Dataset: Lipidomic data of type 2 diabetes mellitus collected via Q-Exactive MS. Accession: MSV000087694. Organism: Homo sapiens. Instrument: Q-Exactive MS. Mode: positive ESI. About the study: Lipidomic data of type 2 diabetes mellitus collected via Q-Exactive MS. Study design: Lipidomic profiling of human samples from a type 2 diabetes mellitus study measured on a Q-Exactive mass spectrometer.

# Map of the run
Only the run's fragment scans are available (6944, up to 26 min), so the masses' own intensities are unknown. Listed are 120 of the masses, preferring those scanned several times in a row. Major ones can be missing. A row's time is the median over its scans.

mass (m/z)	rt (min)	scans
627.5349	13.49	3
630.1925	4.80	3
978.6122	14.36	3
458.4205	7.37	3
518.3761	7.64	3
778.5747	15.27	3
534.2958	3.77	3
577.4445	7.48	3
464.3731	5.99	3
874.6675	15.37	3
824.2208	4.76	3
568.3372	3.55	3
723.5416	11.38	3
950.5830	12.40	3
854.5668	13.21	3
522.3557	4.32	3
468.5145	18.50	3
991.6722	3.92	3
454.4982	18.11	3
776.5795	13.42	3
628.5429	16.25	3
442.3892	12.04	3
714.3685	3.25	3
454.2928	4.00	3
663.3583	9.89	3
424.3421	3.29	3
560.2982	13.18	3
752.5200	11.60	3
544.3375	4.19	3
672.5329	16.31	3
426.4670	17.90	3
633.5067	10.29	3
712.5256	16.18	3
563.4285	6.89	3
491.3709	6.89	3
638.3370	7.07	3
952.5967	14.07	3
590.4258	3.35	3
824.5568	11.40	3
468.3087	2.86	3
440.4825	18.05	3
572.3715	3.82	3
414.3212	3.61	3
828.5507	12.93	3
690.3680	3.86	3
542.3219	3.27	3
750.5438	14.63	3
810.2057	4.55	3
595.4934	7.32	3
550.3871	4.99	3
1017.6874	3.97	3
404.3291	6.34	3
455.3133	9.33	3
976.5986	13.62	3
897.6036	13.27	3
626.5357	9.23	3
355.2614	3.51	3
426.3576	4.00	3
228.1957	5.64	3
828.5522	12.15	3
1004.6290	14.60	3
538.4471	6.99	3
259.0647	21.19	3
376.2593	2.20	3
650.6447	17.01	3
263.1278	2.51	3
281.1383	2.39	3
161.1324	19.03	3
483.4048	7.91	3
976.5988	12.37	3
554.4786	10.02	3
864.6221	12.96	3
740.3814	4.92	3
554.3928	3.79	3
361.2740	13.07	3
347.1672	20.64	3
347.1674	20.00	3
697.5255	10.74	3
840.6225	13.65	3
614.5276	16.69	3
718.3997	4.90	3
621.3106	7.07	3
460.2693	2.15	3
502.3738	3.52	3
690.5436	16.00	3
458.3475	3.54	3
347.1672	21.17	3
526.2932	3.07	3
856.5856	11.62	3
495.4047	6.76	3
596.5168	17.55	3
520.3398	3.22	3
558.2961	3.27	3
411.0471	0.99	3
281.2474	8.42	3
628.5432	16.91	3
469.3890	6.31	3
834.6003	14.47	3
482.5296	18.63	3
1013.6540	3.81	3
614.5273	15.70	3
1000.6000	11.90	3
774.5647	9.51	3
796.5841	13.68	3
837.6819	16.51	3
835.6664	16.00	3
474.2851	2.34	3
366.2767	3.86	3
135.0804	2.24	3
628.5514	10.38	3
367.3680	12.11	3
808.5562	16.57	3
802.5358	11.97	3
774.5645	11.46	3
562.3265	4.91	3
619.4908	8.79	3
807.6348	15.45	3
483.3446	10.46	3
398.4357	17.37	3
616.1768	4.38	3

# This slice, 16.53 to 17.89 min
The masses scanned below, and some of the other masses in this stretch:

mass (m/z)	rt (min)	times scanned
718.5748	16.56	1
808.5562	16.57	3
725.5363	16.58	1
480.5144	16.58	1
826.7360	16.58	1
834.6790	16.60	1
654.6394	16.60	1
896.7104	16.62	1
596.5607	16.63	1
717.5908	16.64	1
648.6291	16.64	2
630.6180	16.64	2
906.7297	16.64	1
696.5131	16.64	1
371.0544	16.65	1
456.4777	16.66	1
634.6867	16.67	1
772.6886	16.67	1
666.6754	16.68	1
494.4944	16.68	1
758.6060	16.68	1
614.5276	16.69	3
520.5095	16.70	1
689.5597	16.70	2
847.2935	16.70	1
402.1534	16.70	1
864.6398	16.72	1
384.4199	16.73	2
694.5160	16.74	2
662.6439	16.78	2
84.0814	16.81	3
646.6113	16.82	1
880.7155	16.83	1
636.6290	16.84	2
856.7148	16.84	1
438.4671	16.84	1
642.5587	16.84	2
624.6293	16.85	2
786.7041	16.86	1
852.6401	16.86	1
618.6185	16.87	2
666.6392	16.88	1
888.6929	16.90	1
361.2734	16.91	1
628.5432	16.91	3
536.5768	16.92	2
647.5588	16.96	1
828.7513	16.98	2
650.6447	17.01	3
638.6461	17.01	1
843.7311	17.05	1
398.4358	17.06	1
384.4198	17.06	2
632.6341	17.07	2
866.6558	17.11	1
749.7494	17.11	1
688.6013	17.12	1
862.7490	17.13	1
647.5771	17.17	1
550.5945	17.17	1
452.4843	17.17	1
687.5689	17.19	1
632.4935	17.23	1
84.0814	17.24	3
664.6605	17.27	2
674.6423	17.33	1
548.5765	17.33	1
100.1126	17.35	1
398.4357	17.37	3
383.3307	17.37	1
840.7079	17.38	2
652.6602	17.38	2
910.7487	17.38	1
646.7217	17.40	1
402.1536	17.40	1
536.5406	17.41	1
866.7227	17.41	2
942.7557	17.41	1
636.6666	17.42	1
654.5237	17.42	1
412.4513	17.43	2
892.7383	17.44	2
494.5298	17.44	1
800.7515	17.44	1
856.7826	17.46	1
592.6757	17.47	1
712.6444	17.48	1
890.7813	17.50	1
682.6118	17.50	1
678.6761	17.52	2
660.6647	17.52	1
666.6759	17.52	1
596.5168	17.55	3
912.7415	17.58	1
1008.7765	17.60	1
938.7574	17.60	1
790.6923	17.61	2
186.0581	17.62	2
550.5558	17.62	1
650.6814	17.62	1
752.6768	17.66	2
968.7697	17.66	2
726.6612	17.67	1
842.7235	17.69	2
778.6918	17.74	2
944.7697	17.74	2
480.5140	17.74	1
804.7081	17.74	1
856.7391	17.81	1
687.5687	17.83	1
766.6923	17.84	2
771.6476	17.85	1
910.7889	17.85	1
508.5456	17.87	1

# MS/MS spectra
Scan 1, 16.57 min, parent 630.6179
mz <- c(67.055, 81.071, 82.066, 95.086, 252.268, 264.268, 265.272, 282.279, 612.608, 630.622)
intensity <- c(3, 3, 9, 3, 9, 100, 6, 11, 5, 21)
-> The ion is C42H80NO2+.

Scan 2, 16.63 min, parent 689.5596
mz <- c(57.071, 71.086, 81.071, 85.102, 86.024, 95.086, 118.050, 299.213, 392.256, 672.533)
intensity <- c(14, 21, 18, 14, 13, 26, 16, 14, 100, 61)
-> Candidate ion formulas, none certain: C40H73N4O5+, score 0.33. Small ions: 118.050 C4H8NO3+, 95.086 C7H11+, 85.102 C6H13+, 81.071 C6H9+, 71.086 C5H11+.

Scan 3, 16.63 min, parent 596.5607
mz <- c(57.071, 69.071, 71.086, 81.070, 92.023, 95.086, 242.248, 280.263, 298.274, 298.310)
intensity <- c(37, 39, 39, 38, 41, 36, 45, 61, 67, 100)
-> The ion is C37H74NO4+. Estimated probability 0.99.

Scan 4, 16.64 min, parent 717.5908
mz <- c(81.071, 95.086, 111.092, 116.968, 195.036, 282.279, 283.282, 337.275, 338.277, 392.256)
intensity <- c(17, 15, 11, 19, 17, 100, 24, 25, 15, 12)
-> Small ions: 111.092 C6H11N2+, 95.086 C7H11+.

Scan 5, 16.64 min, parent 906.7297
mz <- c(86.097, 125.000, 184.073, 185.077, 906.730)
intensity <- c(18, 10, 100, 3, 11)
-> Likely formula C54H100NO7P ([M+H]+, ion C54H101NO7P+). Estimated probability 0.85.

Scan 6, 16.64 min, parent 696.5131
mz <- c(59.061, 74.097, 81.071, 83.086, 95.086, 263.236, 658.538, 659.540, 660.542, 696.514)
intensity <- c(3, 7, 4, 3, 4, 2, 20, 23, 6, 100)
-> Small ions: 95.086 C7H11+, 83.086 C6H11+, 81.071 C6H9+, 74.097 C4H12N+.

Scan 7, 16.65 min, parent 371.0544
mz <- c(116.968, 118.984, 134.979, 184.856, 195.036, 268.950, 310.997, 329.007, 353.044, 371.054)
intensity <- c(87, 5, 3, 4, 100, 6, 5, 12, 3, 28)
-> Reads as metal adduct ion. Estimated probability 0.78.

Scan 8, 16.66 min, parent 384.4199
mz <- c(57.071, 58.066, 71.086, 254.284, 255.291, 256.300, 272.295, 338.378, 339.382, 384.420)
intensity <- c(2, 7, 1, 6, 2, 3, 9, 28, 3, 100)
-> The ion is C25H54NO+.

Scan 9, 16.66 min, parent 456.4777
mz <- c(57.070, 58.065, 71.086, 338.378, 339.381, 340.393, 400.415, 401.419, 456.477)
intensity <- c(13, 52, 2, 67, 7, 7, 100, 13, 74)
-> Likely formula C29H62NO2 ([M]+, ion C29H62NO2+).

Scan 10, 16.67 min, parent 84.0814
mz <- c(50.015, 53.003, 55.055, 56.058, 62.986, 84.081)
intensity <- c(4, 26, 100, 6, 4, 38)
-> Ion formula probably C5H10N+. Estimated probability 0.85.

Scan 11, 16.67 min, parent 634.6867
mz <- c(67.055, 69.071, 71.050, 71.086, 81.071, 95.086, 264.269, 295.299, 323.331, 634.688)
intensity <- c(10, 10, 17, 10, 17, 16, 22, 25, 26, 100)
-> Small ions: 95.086 C7H11+, 81.071 C6H9+, 71.086 C5H11+, 71.050 C4H7O+, 67.055 C5H7+.

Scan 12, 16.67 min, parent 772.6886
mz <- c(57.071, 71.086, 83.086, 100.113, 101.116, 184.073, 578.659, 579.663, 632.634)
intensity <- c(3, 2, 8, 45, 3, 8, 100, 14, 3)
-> Small ions: 100.113 C6H14N+, 83.086 C6H11+.

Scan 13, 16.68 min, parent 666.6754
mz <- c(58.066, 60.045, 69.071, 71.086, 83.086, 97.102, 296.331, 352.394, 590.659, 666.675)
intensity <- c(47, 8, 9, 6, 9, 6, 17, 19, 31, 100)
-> Small ions: 97.102 C7H13+, 83.086 C6H11+, 71.086 C5H11+, 69.071 C5H9+.

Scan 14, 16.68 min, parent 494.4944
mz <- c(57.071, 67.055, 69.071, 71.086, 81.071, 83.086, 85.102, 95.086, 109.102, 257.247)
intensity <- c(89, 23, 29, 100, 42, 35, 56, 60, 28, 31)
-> Ion formula probably C32H64NO2+. Estimated probability 0.78.

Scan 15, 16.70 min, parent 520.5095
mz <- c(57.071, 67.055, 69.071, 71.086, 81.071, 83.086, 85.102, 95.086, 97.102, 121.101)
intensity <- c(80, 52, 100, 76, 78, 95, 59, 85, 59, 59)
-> Ion formula probably C34H66NO2+. The call may need more than this one scan. Estimated probability 0.70.

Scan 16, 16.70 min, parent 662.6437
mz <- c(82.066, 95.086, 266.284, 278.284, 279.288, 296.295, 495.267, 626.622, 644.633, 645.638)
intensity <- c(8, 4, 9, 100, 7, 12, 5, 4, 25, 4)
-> The ion is C43H84NO3+.

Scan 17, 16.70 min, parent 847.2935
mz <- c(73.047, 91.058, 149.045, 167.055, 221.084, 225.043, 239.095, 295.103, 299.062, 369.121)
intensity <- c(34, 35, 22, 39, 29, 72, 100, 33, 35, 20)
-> Reads as siloxane background ion. A better scan would help confirm this. Estimated probability 0.93.

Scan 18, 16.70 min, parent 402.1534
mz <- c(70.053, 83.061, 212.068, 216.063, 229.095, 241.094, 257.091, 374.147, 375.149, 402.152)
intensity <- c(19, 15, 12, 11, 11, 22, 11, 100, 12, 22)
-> Small ions: 83.061 C4H7N2+.

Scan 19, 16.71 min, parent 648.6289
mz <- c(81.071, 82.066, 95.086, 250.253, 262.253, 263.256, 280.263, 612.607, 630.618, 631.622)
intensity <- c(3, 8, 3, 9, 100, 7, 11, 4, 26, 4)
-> The ion is C42H82NO3+.

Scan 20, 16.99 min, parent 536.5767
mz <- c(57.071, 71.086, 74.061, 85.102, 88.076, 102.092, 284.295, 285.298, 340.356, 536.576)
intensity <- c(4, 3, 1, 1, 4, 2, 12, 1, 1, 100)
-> Likely formula C36H73NO ([M+H]+, ion C36H74NO+). Estimated probability 0.96. Likely class: Fatty Acyls.
Candidates for C36H73NO [M+H]+, with the chance of each:
  N-octadecyloctadecanamide, CCCCCCCCCCCCCCCCCCNC(=O)CCCCCCCCCCCCCCCCC (0.43)
  CCCCCCCCCCCCCCCCCCNC(=O)CCCCCCCCCCCCCCC(C)C (in silico) (0.06)
  something else (0.51)

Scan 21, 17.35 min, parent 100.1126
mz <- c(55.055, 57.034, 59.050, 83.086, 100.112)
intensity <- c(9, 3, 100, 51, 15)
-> The ion is C6H14N+. Much of the strong signal is not assigned to this ion.

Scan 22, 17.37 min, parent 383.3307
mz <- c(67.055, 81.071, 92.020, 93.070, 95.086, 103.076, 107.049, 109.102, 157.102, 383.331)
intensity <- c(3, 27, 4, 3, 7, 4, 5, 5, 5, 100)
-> [M+H]+ of C27H42O; a weak lead is 3,5-cholestadien-7-one, CC(C)CCCC(C)C1CCC2C3C(=O)C=C4C=CCCC4(C)C3CCC12C or something close to it. Estimated probability 0.51. Likely class: Steroids and steroid derivatives.
Candidates for C27H42O [M+H]+, with the chance of each:
  3,5-cholestadien-7-one, CC(C)CCCC(C)C1CCC2C3C(=O)C=C4C=CCCC4(C)C3CCC12C (0.41)
  CC(C)CCCC(C)C1CCC2C3=CC=C4CC(=O)CCC4(C)C3CCC21C (0.20)
  CC(C)CCCC(C)C1CCC2C3=CC(=O)C4CC=CCC4(C)C3CCC21C (0.06)
  something else (0.33)

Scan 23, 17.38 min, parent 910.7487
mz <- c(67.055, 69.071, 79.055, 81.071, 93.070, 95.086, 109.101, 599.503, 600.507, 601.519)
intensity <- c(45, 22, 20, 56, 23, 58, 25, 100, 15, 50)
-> The ion is C57H100NO7+. Estimated probability 0.90.

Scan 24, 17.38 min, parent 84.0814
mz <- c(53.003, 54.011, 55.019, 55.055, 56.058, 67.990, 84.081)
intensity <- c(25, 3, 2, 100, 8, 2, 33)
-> Ion formula probably C5H10N+. Estimated probability 0.85.

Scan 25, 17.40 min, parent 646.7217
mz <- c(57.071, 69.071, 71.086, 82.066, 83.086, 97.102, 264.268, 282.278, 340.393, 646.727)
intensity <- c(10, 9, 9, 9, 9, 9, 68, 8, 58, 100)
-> Small ions: 97.102 C7H13+, 83.086 C6H11+, 82.066 C5H8N+, 71.086 C5H11+, 69.071 C5H9+.

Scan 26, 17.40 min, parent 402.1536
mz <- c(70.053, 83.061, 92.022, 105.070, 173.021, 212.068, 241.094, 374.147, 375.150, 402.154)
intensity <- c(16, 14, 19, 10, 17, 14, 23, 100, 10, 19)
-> Small ions: 105.070 C8H9+, 83.061 C4H7N2+.

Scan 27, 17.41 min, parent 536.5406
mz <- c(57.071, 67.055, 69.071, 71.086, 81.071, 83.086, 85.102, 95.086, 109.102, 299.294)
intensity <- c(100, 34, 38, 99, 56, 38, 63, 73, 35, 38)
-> Ion formula probably C35H70NO2+. Estimated probability 0.54.

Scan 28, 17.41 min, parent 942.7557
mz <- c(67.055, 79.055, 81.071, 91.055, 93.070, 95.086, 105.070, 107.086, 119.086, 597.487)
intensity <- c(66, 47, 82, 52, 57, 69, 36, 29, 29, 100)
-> The ion is C61H100NO6+. Estimated probability 1.00. Likely class: Glycerolipids.

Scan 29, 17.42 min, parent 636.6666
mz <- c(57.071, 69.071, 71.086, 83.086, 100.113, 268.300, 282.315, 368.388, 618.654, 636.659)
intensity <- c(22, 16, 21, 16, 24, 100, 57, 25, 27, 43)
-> Likely formula C42H85NO2 ([M+H]+, ion C42H86NO2+).

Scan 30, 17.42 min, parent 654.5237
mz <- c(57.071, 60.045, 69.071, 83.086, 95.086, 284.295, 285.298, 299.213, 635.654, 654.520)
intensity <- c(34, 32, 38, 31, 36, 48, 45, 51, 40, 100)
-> Small ions: 95.086 C7H11+, 83.086 C6H11+, 69.071 C5H9+.

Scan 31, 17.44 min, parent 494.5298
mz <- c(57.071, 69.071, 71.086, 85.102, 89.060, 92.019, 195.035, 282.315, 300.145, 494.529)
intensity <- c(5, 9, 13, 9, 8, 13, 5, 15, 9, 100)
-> Ion formula probably C33H68NO+.

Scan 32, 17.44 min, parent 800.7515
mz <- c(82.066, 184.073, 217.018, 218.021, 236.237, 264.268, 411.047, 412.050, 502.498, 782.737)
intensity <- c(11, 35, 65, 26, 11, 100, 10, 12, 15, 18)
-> Small ions: 82.066 C5H8N+.

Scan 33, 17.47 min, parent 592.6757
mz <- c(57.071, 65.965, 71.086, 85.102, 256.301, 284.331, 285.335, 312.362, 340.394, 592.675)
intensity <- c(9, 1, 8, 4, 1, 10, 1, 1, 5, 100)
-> The ion is C41H86N+. Estimated probability 0.97.

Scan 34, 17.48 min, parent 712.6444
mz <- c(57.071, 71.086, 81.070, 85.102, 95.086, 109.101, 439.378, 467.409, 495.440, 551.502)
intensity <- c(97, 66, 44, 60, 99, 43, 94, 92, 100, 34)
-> The ion is C43H86NO6+. Estimated probability 1.00. Likely class: Glycerolipids.

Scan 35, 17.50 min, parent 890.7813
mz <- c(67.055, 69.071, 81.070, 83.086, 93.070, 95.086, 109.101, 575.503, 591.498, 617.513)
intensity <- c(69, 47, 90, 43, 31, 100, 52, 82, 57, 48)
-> Ion formula probably C55H104NO7+.

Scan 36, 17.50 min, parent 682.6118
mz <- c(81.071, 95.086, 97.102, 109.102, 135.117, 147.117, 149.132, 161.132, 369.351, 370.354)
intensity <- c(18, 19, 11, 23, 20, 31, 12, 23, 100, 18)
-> The ion is C45H80NO3+. Estimated probability 0.95. Likely class: Steroids and steroid derivatives.

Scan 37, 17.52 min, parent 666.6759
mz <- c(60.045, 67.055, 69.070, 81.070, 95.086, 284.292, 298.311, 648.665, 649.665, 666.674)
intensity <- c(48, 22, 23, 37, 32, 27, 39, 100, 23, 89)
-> Small ions: 95.086 C7H11+, 81.070 C6H9+, 69.070 C5H9+, 67.055 C5H7+.

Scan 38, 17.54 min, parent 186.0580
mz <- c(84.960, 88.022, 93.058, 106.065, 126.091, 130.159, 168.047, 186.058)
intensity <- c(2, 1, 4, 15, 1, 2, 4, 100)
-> Ion formula probably C8H12NO2S+. Estimated probability 0.62.

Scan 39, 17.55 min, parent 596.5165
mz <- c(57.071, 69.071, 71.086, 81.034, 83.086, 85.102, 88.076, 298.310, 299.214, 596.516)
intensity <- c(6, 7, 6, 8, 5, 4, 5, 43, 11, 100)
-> Small ions: 88.076 C4H10NO+, 83.086 C6H11+, 81.034 C5H5O+, 71.086 C5H11+, 69.071 C5H9+.

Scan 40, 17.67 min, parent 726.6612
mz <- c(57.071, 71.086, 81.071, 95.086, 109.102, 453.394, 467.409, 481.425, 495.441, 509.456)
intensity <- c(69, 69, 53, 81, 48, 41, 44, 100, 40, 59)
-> The ion is C44H88NO6+. Estimated probability 1.00. Likely class: Glycerolipids.

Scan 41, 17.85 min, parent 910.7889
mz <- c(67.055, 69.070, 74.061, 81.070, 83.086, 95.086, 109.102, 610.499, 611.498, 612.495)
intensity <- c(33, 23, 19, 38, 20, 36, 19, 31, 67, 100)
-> Ion formula probably C58H104NO6+. Estimated probability 0.53.

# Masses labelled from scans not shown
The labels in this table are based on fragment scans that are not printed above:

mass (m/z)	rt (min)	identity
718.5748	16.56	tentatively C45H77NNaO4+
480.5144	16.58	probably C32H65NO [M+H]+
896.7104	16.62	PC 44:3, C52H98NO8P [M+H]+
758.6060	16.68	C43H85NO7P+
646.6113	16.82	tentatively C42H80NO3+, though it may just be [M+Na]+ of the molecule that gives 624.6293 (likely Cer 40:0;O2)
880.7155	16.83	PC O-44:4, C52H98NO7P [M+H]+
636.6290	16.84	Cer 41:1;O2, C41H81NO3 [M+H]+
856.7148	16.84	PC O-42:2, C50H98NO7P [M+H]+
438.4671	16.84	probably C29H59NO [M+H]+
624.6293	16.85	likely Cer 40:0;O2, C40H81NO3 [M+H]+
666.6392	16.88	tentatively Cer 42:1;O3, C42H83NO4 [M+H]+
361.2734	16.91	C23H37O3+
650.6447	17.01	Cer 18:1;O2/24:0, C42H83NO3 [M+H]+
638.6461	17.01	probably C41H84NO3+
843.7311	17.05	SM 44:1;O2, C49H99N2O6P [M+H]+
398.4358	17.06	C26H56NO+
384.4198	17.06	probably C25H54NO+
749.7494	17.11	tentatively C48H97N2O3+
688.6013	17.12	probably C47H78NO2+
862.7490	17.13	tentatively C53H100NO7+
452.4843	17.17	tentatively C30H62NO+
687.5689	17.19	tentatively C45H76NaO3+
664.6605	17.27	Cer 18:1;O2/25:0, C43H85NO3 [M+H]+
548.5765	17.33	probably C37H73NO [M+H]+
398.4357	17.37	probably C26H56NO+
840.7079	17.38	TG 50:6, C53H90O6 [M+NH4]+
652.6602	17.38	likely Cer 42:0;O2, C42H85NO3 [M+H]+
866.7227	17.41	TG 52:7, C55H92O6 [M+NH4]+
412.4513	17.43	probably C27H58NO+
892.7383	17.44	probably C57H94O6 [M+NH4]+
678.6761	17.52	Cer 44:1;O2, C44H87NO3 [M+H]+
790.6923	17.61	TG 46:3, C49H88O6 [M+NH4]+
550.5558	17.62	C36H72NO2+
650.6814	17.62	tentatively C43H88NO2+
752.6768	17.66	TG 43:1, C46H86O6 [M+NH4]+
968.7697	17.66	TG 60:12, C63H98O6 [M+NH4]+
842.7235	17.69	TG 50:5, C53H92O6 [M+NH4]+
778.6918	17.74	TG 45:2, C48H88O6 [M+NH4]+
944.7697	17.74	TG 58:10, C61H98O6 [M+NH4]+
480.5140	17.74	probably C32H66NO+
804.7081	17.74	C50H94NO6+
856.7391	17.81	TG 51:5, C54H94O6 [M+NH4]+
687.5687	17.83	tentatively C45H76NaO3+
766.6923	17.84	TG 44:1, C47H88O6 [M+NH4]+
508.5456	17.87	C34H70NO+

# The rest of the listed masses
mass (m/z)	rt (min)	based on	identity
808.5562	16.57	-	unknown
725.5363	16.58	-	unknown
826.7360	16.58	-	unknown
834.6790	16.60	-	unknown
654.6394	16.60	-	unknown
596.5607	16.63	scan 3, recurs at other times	C37H74NO4+ (perhaps background, or a peak's tail)
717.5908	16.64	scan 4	unknown
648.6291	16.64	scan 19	probably C42H82NO3+
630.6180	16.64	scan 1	probably C42H80NO2+
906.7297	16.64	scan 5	probably C54H100NO7P [M+H]+
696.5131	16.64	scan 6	unknown
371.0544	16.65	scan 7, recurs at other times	probably a metal adduct ion (perhaps background, or a peak's tail)
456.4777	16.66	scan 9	probably C29H62NO2 [M]+
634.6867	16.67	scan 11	unknown
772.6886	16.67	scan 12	unknown
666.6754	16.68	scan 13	unknown
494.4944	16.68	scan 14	tentatively C32H64NO2+
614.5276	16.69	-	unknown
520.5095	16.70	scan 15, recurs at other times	tentatively C34H66NO2+ (perhaps background, or a peak's tail)
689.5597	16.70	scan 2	unknown
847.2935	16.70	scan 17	probably a siloxane background ion
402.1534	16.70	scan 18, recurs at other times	unknown (perhaps background, or a peak's tail)
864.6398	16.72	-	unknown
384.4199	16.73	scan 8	probably C25H54NO+
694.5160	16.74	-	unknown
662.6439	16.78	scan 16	probably C43H84NO3+
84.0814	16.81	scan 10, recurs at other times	tentatively C5H10N+ (perhaps background, or a peak's tail)
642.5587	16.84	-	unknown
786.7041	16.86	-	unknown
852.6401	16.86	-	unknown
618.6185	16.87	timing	probably [M+H-H2O]+ of the molecule that gives 636.6290 (Cer 41:1;O2)
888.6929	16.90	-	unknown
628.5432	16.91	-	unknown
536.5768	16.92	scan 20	probably C36H73NO [M+H]+
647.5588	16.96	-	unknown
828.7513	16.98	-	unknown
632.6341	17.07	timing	probably [M+H-H2O]+ of the molecule that gives 650.6447 (Cer 18:1;O2/24:0)
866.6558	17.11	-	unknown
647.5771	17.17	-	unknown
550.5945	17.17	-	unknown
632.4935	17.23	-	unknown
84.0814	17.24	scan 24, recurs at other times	tentatively C5H10N+ (perhaps background, or a peak's tail)
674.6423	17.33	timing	probably [M+Na]+ of the molecule that gives 652.6602 (likely Cer 42:0;O2)
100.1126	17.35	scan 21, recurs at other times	probably C6H14N+ (the spectrum may be mixed) (perhaps background, or a peak's tail)
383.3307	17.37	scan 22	tentatively 3,5-cholestadien-7-one or an isomer, C27H42O [M+H]+
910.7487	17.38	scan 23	C57H100NO7+
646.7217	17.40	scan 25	unknown
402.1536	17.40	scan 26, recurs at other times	unknown (perhaps background, or a peak's tail)
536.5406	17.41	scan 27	tentatively C35H70NO2+
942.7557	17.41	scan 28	C61H100NO6+
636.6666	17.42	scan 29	probably C42H85NO2 [M+H]+
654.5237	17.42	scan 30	unknown
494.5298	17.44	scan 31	tentatively C33H68NO+
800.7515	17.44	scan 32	unknown
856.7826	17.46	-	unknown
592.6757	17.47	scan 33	C41H86N+
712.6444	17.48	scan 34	C43H86NO6+
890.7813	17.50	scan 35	tentatively C55H104NO7+
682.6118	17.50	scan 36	C45H80NO3+
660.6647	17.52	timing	probably [M+H-H2O]+ of the molecule that gives 678.6761 (Cer 44:1;O2)
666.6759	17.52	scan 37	unknown
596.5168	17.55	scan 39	unknown
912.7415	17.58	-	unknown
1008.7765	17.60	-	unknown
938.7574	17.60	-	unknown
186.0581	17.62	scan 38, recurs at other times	tentatively C8H12NO2S+ (perhaps background, or a peak's tail)
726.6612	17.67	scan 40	C44H88NO6+
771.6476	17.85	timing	probably [M+Na]+ of the molecule that gives 766.6923 (TG 44:1)
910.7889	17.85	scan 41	tentatively C58H104NO6+

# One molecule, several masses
- At 16.84 min, 2 masses probably come from one molecule, Cer 41:1;O2 (C41H81NO3): 636.6290 [M+H]+ and 618.6185 [M+H-H2O]+.
- At 17.01 min, 2 masses probably come from one molecule, Cer 18:1;O2/24:0 (C42H83NO3): 650.6447 [M+H]+ and 632.6341 [M+H-H2O]+.
- At 17.38 min, 2 masses probably come from one molecule, likely Cer 42:0;O2 (C42H85NO3): 652.6602 [M+H]+ and 674.6423 [M+Na]+.
- At 17.52 min, 2 masses probably come from one molecule, Cer 44:1;O2 (C44H87NO3): 678.6761 [M+H]+ and 660.6647 [M+H-H2O]+.
- At 17.84 min, 2 masses probably come from one molecule, TG 44:1 (C47H88O6): 766.6923 [M+NH4]+ and 771.6476 [M+Na]+.